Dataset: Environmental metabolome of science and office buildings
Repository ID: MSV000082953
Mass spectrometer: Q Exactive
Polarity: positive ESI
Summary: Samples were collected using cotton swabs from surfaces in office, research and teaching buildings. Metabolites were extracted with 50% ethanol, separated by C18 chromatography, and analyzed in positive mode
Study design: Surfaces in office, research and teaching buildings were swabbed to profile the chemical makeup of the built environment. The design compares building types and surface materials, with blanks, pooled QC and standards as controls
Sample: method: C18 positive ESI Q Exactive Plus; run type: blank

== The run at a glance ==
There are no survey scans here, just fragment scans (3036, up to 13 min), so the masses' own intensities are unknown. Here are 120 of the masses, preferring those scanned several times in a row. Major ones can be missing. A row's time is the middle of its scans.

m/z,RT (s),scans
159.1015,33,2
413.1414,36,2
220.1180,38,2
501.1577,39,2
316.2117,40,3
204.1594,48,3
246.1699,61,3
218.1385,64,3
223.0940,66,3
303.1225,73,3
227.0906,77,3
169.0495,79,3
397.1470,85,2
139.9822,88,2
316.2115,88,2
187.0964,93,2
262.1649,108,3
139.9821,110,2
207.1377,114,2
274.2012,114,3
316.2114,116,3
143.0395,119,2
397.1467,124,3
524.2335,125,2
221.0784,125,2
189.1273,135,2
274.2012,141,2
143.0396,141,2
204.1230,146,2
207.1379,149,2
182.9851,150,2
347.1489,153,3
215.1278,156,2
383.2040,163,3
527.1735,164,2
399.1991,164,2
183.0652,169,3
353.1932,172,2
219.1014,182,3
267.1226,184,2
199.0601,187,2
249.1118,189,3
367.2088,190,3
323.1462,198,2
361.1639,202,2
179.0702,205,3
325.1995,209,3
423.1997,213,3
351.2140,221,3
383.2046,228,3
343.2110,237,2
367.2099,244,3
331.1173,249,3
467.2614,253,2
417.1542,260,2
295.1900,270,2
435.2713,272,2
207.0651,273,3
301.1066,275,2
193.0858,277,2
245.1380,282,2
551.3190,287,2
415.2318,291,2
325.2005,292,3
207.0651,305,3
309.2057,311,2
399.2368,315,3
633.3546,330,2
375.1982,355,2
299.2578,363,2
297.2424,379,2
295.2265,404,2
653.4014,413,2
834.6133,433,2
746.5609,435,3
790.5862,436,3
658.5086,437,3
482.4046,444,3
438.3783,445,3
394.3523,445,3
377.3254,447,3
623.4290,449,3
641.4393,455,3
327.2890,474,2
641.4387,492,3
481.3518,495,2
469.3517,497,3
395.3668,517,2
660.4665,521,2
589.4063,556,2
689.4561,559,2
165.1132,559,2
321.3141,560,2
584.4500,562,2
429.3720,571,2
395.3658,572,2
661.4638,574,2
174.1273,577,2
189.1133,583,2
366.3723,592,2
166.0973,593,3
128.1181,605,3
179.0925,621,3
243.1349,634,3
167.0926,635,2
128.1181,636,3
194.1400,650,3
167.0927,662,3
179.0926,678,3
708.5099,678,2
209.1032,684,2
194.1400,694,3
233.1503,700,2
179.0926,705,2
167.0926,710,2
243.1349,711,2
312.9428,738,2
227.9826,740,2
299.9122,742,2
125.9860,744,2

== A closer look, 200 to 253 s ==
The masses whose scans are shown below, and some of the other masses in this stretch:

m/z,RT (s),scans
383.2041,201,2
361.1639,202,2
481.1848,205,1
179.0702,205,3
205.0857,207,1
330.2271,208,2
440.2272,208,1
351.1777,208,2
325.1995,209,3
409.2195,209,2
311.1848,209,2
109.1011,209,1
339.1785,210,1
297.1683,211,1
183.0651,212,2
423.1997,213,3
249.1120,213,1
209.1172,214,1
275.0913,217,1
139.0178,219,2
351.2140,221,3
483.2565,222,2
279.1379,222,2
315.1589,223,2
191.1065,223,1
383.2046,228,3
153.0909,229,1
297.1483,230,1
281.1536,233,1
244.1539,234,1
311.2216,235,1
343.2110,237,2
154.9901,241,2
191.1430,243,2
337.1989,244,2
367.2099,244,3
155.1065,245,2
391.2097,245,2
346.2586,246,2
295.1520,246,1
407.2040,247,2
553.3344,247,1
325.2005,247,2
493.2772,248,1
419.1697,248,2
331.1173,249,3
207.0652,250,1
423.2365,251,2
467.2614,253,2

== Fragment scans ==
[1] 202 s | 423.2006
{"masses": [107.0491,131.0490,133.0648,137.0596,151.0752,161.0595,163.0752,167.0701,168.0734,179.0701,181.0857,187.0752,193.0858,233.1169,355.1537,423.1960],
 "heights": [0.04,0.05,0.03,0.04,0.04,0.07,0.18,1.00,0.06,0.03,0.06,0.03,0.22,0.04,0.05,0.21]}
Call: [M+H]+ of C22H30O8; best candidate, uncertain: 5,5'-Dimethoxysecoisolariciresinol, COc1cc(CC(CO)C(CO)Cc2cc(OC)c(O)c(OC)c2)cc(OC)c1O. Likely class: Dibenzylbutane lignans.
Fragment ions:
- 423.1960 precursor
- 355.1537 C21H23O5+
- 193.0858 C11H13O3+
- 181.0857 C10H13O3+
- 167.0701 C9H11O3+
- 163.0752 C10H11O2+
- 161.0595 C10H9O2+
- 131.0490 C9H7O+
- 107.0491 C7H7O+
Candidates for C22H30O8 [M+H]+, with the chance of each:
- 5,5'-Dimethoxysecoisolariciresinol, COc1cc(CC(CO)C(CO)Cc2cc(OC)c(O)c(OC)c2)cc(OC)c1O: 56%
- COc1cc(CC(O)C(O)CC(O)CCc2cc(OC)c(O)c(OC)c2)ccc1O: 4%
- other: 40%

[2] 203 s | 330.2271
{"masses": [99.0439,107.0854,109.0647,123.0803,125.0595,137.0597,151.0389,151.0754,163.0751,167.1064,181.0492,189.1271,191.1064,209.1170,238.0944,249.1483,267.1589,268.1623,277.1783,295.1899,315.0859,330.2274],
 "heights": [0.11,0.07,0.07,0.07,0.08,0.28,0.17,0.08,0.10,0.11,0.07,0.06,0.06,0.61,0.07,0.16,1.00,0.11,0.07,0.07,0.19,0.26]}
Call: Ion C17H32NO5+, likely [M+NH4]+ of C17H28O5; structure open.
Fragment ions:
- 330.2274 precursor
- 295.1899 C17H27O4+ (H2O + NH3 lost)
- 267.1589 C15H23O4+
- 249.1483 C15H21O3+
- 181.0492 C9H9O4+
- 167.1064 C10H15O2+
- 163.0751 C10H11O2+
- 151.0754 C9H11O2+
- 151.0389 C8H7O3+
- 137.0597 C8H9O2+
- 125.0595 C7H9O2+
- 109.0647 C7H9O+
- 107.0854 C8H11+
- 99.0439 C5H7O2+
Candidates for C17H28O5 [M+NH4]+, with the chance of each:
- Arteether, CCOC1OC2OC3(C)CCC4C(C)CCC(C1C)C24OO3: 23%
- other: 77%

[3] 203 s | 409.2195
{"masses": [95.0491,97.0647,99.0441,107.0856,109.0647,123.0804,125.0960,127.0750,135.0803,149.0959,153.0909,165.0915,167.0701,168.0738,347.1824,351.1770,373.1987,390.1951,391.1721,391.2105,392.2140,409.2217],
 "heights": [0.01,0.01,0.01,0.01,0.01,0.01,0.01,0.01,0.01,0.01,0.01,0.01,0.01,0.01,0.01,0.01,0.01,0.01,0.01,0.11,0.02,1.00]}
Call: Ion C20H34NaO7+, likely [M+Na]+ of C20H34O7; structure open.

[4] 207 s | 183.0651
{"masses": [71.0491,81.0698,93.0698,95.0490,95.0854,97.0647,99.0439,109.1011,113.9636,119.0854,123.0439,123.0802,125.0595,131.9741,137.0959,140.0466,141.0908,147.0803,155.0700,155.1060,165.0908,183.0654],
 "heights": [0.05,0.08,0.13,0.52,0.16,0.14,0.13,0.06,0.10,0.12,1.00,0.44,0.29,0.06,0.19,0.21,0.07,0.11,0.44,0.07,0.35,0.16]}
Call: [M+H]+ of C9H10O4; a weak lead is Syringaldehyde, COc1cc(C=O)cc(OC)c1O or something close to it. Likely class: Phenols.
Fragment ions:
- 183.0654 precursor
- 155.0700 C8H11O3+ (CO lost)
- 140.0466 C7H8O3+•
- 125.0595 C7H9O2+ (C2H2O2 lost)
- 123.0439 C7H7O2+ (C2H4O2 lost)
- 99.0439 C5H7O2+ (C4H4O2 lost)
- 97.0647 C6H9O+ (C3H2O3 lost)
- 95.0854 C7H11+ (C2O4 lost)
- 95.0490 C6H7O+ (C3H4O3 lost)
- 93.0698 C7H9+ (C2H2O4 lost)
- 81.0698 C6H9+
- 71.0491 C4H7O+
Candidates for C9H10O4 [M+H]+, with the chance of each:
- Syringaldehyde, COc1cc(C=O)cc(OC)c1O: 19%
- other: 81%

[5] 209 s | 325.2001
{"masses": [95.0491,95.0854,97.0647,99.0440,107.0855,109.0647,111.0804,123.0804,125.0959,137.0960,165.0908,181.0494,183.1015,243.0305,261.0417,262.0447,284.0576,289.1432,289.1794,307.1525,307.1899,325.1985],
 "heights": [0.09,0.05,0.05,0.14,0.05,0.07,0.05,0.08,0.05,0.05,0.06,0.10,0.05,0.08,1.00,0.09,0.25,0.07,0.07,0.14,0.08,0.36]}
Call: The ion is C18H29O5+. This scan alone may not settle the call. Much of the strong signal is not assigned to this ion.

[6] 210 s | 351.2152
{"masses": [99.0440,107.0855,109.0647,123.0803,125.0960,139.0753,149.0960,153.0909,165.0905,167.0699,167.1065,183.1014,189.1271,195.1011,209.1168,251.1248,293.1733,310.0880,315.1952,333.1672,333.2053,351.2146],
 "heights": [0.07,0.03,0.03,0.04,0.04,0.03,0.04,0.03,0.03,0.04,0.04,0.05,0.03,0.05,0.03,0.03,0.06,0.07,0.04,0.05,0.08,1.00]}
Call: Best ion formula, uncertain: C20H31O5+. This scan alone may not settle the call.
Fragment ions:
- 351.2146 precursor
- 333.2053 C20H29O4+ (H2O lost)
- 315.1952 C20H27O3+ (2 H2O lost)
- 209.1168 C12H17O3+
- 195.1011 C11H15O3+
- 189.1271 C13H17O+
- 183.1014 C10H15O3+
- 167.1065 C10H15O2+
- 167.0699 C9H11O3+
- 165.0905 C10H13O2+
- 153.0909 C9H13O2+
- 149.0960 C10H13O+
- 139.0753 C8H11O2+
- 109.0647 C7H9O+
- 107.0855 C8H11+
- 99.0440 C5H7O2+

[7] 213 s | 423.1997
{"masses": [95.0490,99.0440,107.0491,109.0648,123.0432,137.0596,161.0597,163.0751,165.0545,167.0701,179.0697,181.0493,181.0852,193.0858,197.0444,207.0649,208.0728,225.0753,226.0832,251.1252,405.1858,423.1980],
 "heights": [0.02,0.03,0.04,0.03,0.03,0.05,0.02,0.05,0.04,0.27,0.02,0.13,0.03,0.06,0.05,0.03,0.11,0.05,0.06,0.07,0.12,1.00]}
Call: Low-mass fragments fit 137.0596 C8H9O2+, 109.0648 C7H9O+, 107.0491 C7H7O+, 99.0440 C5H7O2+, 95.0490 C6H7O+.

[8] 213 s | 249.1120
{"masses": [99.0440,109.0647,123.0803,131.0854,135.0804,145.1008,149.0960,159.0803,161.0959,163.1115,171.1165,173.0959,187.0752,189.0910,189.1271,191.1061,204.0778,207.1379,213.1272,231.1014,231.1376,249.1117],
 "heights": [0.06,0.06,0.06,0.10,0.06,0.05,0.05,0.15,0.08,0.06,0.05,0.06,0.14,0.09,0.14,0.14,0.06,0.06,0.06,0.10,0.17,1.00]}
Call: The ion is C14H17O4+.
Fragment ions:
- 249.1117 precursor
- 231.1014 C14H15O3+ (H2O lost)
- 204.0778 C12H12O3+•
- 191.1061 C12H15O2+ (C2H2O2 lost)
- 189.0910 C12H13O2+ (C2H4O2 lost)
- 187.0752 C12H11O2+ (C2H6O2 lost)
- 173.0959 C12H13O+ (C2H4O3 lost)
- 171.1165 C13H15+ (CH2O4 lost)
- 163.1115 C11H15O+ (C3H2O3 lost)
- 161.0959 C11H13O+ (C3H4O3 lost)
- 159.0803 C11H11O+ (C3H6O3 lost)
- 149.0960 C10H13O+
- 145.1008 C11H13+
- 135.0804 C9H11O+
- 131.0854 C10H11+
- 109.0647 C7H9O+
- 99.0440 C5H7O2+

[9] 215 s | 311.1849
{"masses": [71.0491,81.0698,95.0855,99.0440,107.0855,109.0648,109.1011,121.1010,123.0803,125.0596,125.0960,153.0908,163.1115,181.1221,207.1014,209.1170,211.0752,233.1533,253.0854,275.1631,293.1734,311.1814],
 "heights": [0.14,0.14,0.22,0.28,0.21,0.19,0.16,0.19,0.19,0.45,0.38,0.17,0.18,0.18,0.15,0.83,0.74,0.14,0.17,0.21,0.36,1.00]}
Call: Likely calcium adduct ion: CaC11H31N2O5+.

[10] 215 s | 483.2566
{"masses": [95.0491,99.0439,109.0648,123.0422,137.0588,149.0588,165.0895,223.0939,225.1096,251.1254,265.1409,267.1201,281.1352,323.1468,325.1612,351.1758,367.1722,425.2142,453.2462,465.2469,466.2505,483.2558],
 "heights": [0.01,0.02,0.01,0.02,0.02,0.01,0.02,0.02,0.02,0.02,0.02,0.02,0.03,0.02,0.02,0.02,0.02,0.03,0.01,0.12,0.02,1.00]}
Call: Ion C23H40NaO9+, likely [M+Na]+ of C23H40O9; structure open.
Fragment ions:
- 483.2558 precursor
- 465.2469 C23H38NaO8+ (H2O lost)
- 453.2462 C22H38NaO8+ (CH2O lost)
- 425.2142 C20H34NaO8+ (C3H6O lost)
- 367.1722 C17H28NaO7+
- 325.1612 C15H26NaO6+
- 323.1468 C15H24NaO6+
- 281.1352 C13H22NaO5+
- 267.1201 C12H20NaO5+
- 265.1409 C13H22NaO4+
- 251.1254 C12H20NaO4+
- 225.1096 C10H18NaO4+
- 223.0939 C10H16NaO4+
- 149.0588 C9H9O2+
- 137.0588 C8H9O2+
- 123.0422 C5H8NaO2+
- 109.0648 C7H9O+
- 99.0439 C5H7O2+
- 95.0491 C6H7O+

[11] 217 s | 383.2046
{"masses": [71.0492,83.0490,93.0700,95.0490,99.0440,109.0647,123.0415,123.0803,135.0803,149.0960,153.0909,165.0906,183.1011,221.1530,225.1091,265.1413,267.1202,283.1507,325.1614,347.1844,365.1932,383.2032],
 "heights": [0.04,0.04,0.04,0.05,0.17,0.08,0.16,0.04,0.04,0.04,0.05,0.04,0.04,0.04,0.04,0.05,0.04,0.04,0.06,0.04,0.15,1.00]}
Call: Neutral losses: H2O to 365.1932, 2 H2O to 347.1844, C6H10O5 to 221.1530. Low-mass fragments fit 149.0960 C10H13O+, 135.0803 C9H11O+, 109.0647 C7H9O+, 99.0440 C5H7O2+, 95.0490 C6H7O+, 93.0700 C7H9+, 83.0490 C5H7O+, 71.0492 C4H7O+. Ranked ion formulas (unconfirmed): C18H32NaO7+ 0.36.

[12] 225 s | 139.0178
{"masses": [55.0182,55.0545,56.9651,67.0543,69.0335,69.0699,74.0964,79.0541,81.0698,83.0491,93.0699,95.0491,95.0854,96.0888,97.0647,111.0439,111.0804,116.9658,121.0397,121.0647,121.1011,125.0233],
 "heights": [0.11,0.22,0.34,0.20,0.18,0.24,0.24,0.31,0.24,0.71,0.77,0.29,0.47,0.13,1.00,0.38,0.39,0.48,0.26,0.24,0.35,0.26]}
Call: Low-mass fragments fit 55.0545 C4H7+.

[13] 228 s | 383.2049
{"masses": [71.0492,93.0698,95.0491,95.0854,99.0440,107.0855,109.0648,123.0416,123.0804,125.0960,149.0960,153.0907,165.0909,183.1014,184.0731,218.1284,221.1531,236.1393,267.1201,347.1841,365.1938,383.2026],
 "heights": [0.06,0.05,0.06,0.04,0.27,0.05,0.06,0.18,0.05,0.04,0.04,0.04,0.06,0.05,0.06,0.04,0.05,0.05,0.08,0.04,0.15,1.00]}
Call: Best ion formula, uncertain: C18H32NaO7+. Another ion of the same compound would help confirm this.
Fragment ions:
- 383.2026 precursor
- 365.1938 C18H30NaO6+ (H2O lost)
- 267.1201 C12H20NaO5+
- 221.1531 C14H21O2+
- 183.1014 C10H15O3+
- 165.0909 C10H13O2+
- 153.0907 C9H13O2+
- 149.0960 C10H13O+
- 123.0416 C5H8NaO2+
- 109.0648 C7H9O+
- 107.0855 C8H11+
- 99.0440 C5H7O2+
- 95.0854 C7H11+
- 95.0491 C6H7O+
- 93.0698 C7H9+
- 71.0492 C4H7O+

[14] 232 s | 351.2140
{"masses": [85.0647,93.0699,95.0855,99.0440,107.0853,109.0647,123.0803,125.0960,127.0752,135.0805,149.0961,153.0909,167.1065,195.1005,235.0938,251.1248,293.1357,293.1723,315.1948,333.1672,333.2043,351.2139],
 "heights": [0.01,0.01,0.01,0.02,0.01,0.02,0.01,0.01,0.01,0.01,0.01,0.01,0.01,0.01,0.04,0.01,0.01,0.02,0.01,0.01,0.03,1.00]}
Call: Best ion formula, uncertain: C18H32NaO5+.
Fragment ions:
- 351.2139 precursor
- 333.2043 C18H30NaO4+ (H2O lost)
- 293.1723 C15H26NaO4+ (C3H6O lost)
- 293.1357 C14H22NaO5+ (C4H10 lost)
- 251.1248 C12H20NaO4+
- 235.0938 C11H16NaO4+
- 195.1005 C11H15O3+
- 167.1065 C10H15O2+
- 153.0909 C9H13O2+
- 149.0961 C10H13O+
- 135.0805 C9H11O+
- 127.0752 C7H11O2+
- 109.0647 C7H9O+
- 107.0853 C8H11+
- 99.0440 C5H7O2+
- 95.0855 C7H11+
- 93.0699 C7H9+
- 85.0647 C5H9O+

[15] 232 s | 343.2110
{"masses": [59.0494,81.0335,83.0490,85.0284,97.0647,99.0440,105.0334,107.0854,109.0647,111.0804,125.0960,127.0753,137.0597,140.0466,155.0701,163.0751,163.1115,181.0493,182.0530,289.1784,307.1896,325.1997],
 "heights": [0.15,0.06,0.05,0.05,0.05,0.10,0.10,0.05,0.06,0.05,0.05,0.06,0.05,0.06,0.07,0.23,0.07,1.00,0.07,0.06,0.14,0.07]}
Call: Ion C18H31O6+, likely [M+H]+ of C18H30O6; structure open.
Fragment ions:
- 325.1997 C18H29O5+ (H2O lost)
- 307.1896 C18H27O4+ (2 H2O lost)
- 181.0493 C9H9O4+
- 163.1115 C11H15O+
- 163.0751 C10H11O2+
- 155.0701 C8H11O3+
- 137.0597 C8H9O2+
- 127.0753 C7H11O2+
- 111.0804 C7H11O+
- 109.0647 C7H9O+
- 107.0854 C8H11+
- 105.0334 C7H5O+
- 99.0440 C5H7O2+
- 97.0647 C6H9O+
- 85.0284 C4H5O2+
- 83.0490 C5H7O+
- 81.0335 C5H5O+
- 59.0494 C3H7O+

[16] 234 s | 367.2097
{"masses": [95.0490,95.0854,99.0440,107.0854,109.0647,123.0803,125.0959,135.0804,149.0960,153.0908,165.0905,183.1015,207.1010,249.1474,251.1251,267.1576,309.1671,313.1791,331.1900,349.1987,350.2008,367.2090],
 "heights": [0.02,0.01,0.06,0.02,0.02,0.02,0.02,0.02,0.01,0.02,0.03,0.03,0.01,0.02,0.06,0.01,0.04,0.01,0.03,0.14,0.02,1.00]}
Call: Tentatively the lipid FA 18:2;O4 (C18H32O6, [M+Na]+).
Fragment ions:
- 367.2090 precursor
- 349.1987 C18H30NaO5+ (H2O lost)
- 309.1671 C15H26NaO5+ (C3H6O lost)
- 251.1251 C12H20NaO4+
- 249.1474 C15H21O3+
- 183.1015 C10H15O3+
- 165.0905 C10H13O2+
- 153.0908 C9H13O2+
- 149.0960 C10H13O+
- 135.0804 C9H11O+
- 109.0647 C7H9O+
- 107.0854 C8H11+
- 99.0440 C5H7O2+
- 95.0854 C7H11+
- 95.0490 C6H7O+

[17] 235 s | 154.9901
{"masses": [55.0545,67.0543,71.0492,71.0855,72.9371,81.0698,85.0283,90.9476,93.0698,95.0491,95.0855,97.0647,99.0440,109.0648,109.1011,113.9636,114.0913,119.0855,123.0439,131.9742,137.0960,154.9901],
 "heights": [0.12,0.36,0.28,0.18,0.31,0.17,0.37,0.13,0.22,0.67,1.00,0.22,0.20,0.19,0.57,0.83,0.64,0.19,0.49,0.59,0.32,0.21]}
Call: Likely iron adduct ion: FeC4H7N2O+. This scan alone may not settle the call.

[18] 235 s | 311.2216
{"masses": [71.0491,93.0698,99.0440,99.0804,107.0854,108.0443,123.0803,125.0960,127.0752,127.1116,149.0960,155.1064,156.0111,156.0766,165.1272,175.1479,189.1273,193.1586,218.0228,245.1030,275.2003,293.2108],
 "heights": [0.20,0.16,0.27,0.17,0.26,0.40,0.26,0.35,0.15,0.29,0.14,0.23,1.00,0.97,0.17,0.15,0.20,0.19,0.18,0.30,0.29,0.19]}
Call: The ion is C18H31O4+. This scan alone may not settle the call.
Fragment ions:
- 293.2108 C18H29O3+ (H2O lost)
- 275.2003 C18H27O2+ (2 H2O lost)
- 193.1586 C13H21O+
- 175.1479 C13H19+
- 165.1272 C11H17O+
- 155.1064 C9H15O2+
- 149.0960 C10H13O+
- 127.1116 C8H15O+
- 127.0752 C7H11O2+
- 107.0854 C8H11+
- 99.0804 C6H11O+
- 99.0440 C5H7O2+
- 93.0698 C7H9+
- 71.0491 C4H7O+

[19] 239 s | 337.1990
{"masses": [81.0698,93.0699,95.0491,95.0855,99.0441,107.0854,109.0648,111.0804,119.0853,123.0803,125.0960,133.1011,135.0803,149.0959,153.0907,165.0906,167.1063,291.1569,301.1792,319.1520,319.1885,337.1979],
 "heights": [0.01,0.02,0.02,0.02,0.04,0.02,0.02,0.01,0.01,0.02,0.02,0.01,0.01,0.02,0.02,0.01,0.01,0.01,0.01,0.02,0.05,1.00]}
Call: Neutral losses: H2O to 319.1885, C2H6O to 291.1569. Low-mass fragments fit 149.0959 C10H13O+, 135.0803 C9H11O+, 133.1011 C10H13+, 119.0853 C9H11+, 111.0804 C7H11O+, 109.0648 C7H9O+, 107.0854 C8H11+, 99.0441 C5H7O2+, 95.0855 C7H11+, 95.0491 C6H7O+, 93.0699 C7H9+, 81.0698 C6H9+.

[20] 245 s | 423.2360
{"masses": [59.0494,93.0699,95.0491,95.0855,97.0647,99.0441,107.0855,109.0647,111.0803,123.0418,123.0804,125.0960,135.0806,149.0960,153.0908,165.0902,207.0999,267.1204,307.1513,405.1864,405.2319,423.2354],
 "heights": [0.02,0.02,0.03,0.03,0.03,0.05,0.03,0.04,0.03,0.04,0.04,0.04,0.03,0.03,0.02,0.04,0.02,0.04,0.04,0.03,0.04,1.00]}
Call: Best ion formula, uncertain: C21H36NaO7+. This scan alone may not settle the call.
Fragment ions:
- 423.2354 precursor
- 307.1513 C15H24NaO5+
- 267.1204 C12H20NaO5+
- 207.0999 C10H16NaO3+
- 165.0902 C10H13O2+
- 153.0908 C9H13O2+
- 149.0960 C10H13O+
- 135.0806 C9H11O+
- 123.0418 C5H8NaO2+
- 111.0803 C7H11O+
- 109.0647 C7H9O+
- 107.0855 C8H11+
- 99.0441 C5H7O2+
- 97.0647 C6H9O+
- 95.0855 C7H11+
- 95.0491 C6H7O+
- 93.0699 C7H9+
- 59.0494 C3H7O+

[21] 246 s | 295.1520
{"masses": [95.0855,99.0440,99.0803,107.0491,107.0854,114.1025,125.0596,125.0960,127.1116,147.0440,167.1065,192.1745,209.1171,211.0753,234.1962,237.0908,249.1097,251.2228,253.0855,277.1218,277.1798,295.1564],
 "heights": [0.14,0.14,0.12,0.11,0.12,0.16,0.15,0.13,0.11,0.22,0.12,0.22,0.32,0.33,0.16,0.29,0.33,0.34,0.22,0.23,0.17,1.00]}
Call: Neutral losses: C2H6O to 249.1097. Low-mass fragments fit 127.1116 C8H15O+, 125.0596 C7H9O2+, 114.1025 C5H12N3+, 107.0854 C8H11+, 107.0491 C7H7O+, 99.0803 C6H11O+, 99.0440 C5H7O2+, 95.0855 C7H11+.

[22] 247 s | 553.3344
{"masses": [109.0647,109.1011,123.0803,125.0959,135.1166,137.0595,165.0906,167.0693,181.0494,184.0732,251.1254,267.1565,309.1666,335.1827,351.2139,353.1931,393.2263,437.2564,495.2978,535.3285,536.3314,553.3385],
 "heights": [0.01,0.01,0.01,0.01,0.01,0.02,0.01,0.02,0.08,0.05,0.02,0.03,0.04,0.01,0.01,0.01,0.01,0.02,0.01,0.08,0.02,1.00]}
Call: Low-mass fragments fit 135.1166 C10H15+, 109.1011 C8H13+, 109.0647 C7H9O+.

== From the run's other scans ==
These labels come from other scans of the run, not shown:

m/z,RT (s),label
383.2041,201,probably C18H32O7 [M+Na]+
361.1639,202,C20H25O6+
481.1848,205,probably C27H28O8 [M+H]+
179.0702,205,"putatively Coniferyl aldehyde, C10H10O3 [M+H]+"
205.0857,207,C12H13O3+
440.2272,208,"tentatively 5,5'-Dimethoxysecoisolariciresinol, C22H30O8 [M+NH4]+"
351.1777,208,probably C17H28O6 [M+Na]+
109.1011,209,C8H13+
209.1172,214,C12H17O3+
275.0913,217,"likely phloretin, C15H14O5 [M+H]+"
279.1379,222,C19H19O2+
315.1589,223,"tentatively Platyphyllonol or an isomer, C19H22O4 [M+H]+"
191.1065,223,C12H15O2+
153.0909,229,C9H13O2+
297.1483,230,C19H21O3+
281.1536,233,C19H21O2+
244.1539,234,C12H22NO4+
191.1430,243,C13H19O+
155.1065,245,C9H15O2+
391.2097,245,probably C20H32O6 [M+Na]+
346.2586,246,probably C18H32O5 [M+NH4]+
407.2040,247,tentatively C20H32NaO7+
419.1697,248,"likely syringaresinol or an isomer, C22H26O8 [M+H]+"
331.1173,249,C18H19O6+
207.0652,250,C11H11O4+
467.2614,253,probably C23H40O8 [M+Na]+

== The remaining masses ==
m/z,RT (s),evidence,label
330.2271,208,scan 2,probably C17H28O5 [M+NH4]+
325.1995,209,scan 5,probably C18H29O5+ (the spectrum may be mixed)
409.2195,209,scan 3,probably C20H34O7 [M+Na]+
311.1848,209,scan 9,probably a calcium adduct ion
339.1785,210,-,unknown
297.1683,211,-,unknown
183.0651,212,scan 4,"tentatively Syringaldehyde or an isomer, C9H10O4 [M+H]+"
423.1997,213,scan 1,"tentatively 5,5'-Dimethoxysecoisolariciresinol, C22H30O8 [M+H]+"
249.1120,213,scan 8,C14H17O4+
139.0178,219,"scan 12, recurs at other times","unknown (perhaps background, or a peak's tail)"
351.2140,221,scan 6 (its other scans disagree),tentatively C20H31O5+
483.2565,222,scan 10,probably C23H40O9 [M+Na]+
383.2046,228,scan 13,tentatively C18H32NaO7+
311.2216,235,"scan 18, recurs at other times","probably C18H31O4+ (perhaps background, or a peak's tail)"
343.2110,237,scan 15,probably C18H30O6 [M+H]+
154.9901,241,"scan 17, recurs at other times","probably an iron adduct ion (perhaps background, or a peak's tail)"
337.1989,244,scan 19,unknown
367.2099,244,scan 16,"tentatively FA 18:2;O4, C18H32O6 [M+Na]+"
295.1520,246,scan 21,unknown
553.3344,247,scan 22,unknown
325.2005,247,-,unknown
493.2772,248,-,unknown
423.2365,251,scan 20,tentatively C21H36NaO7+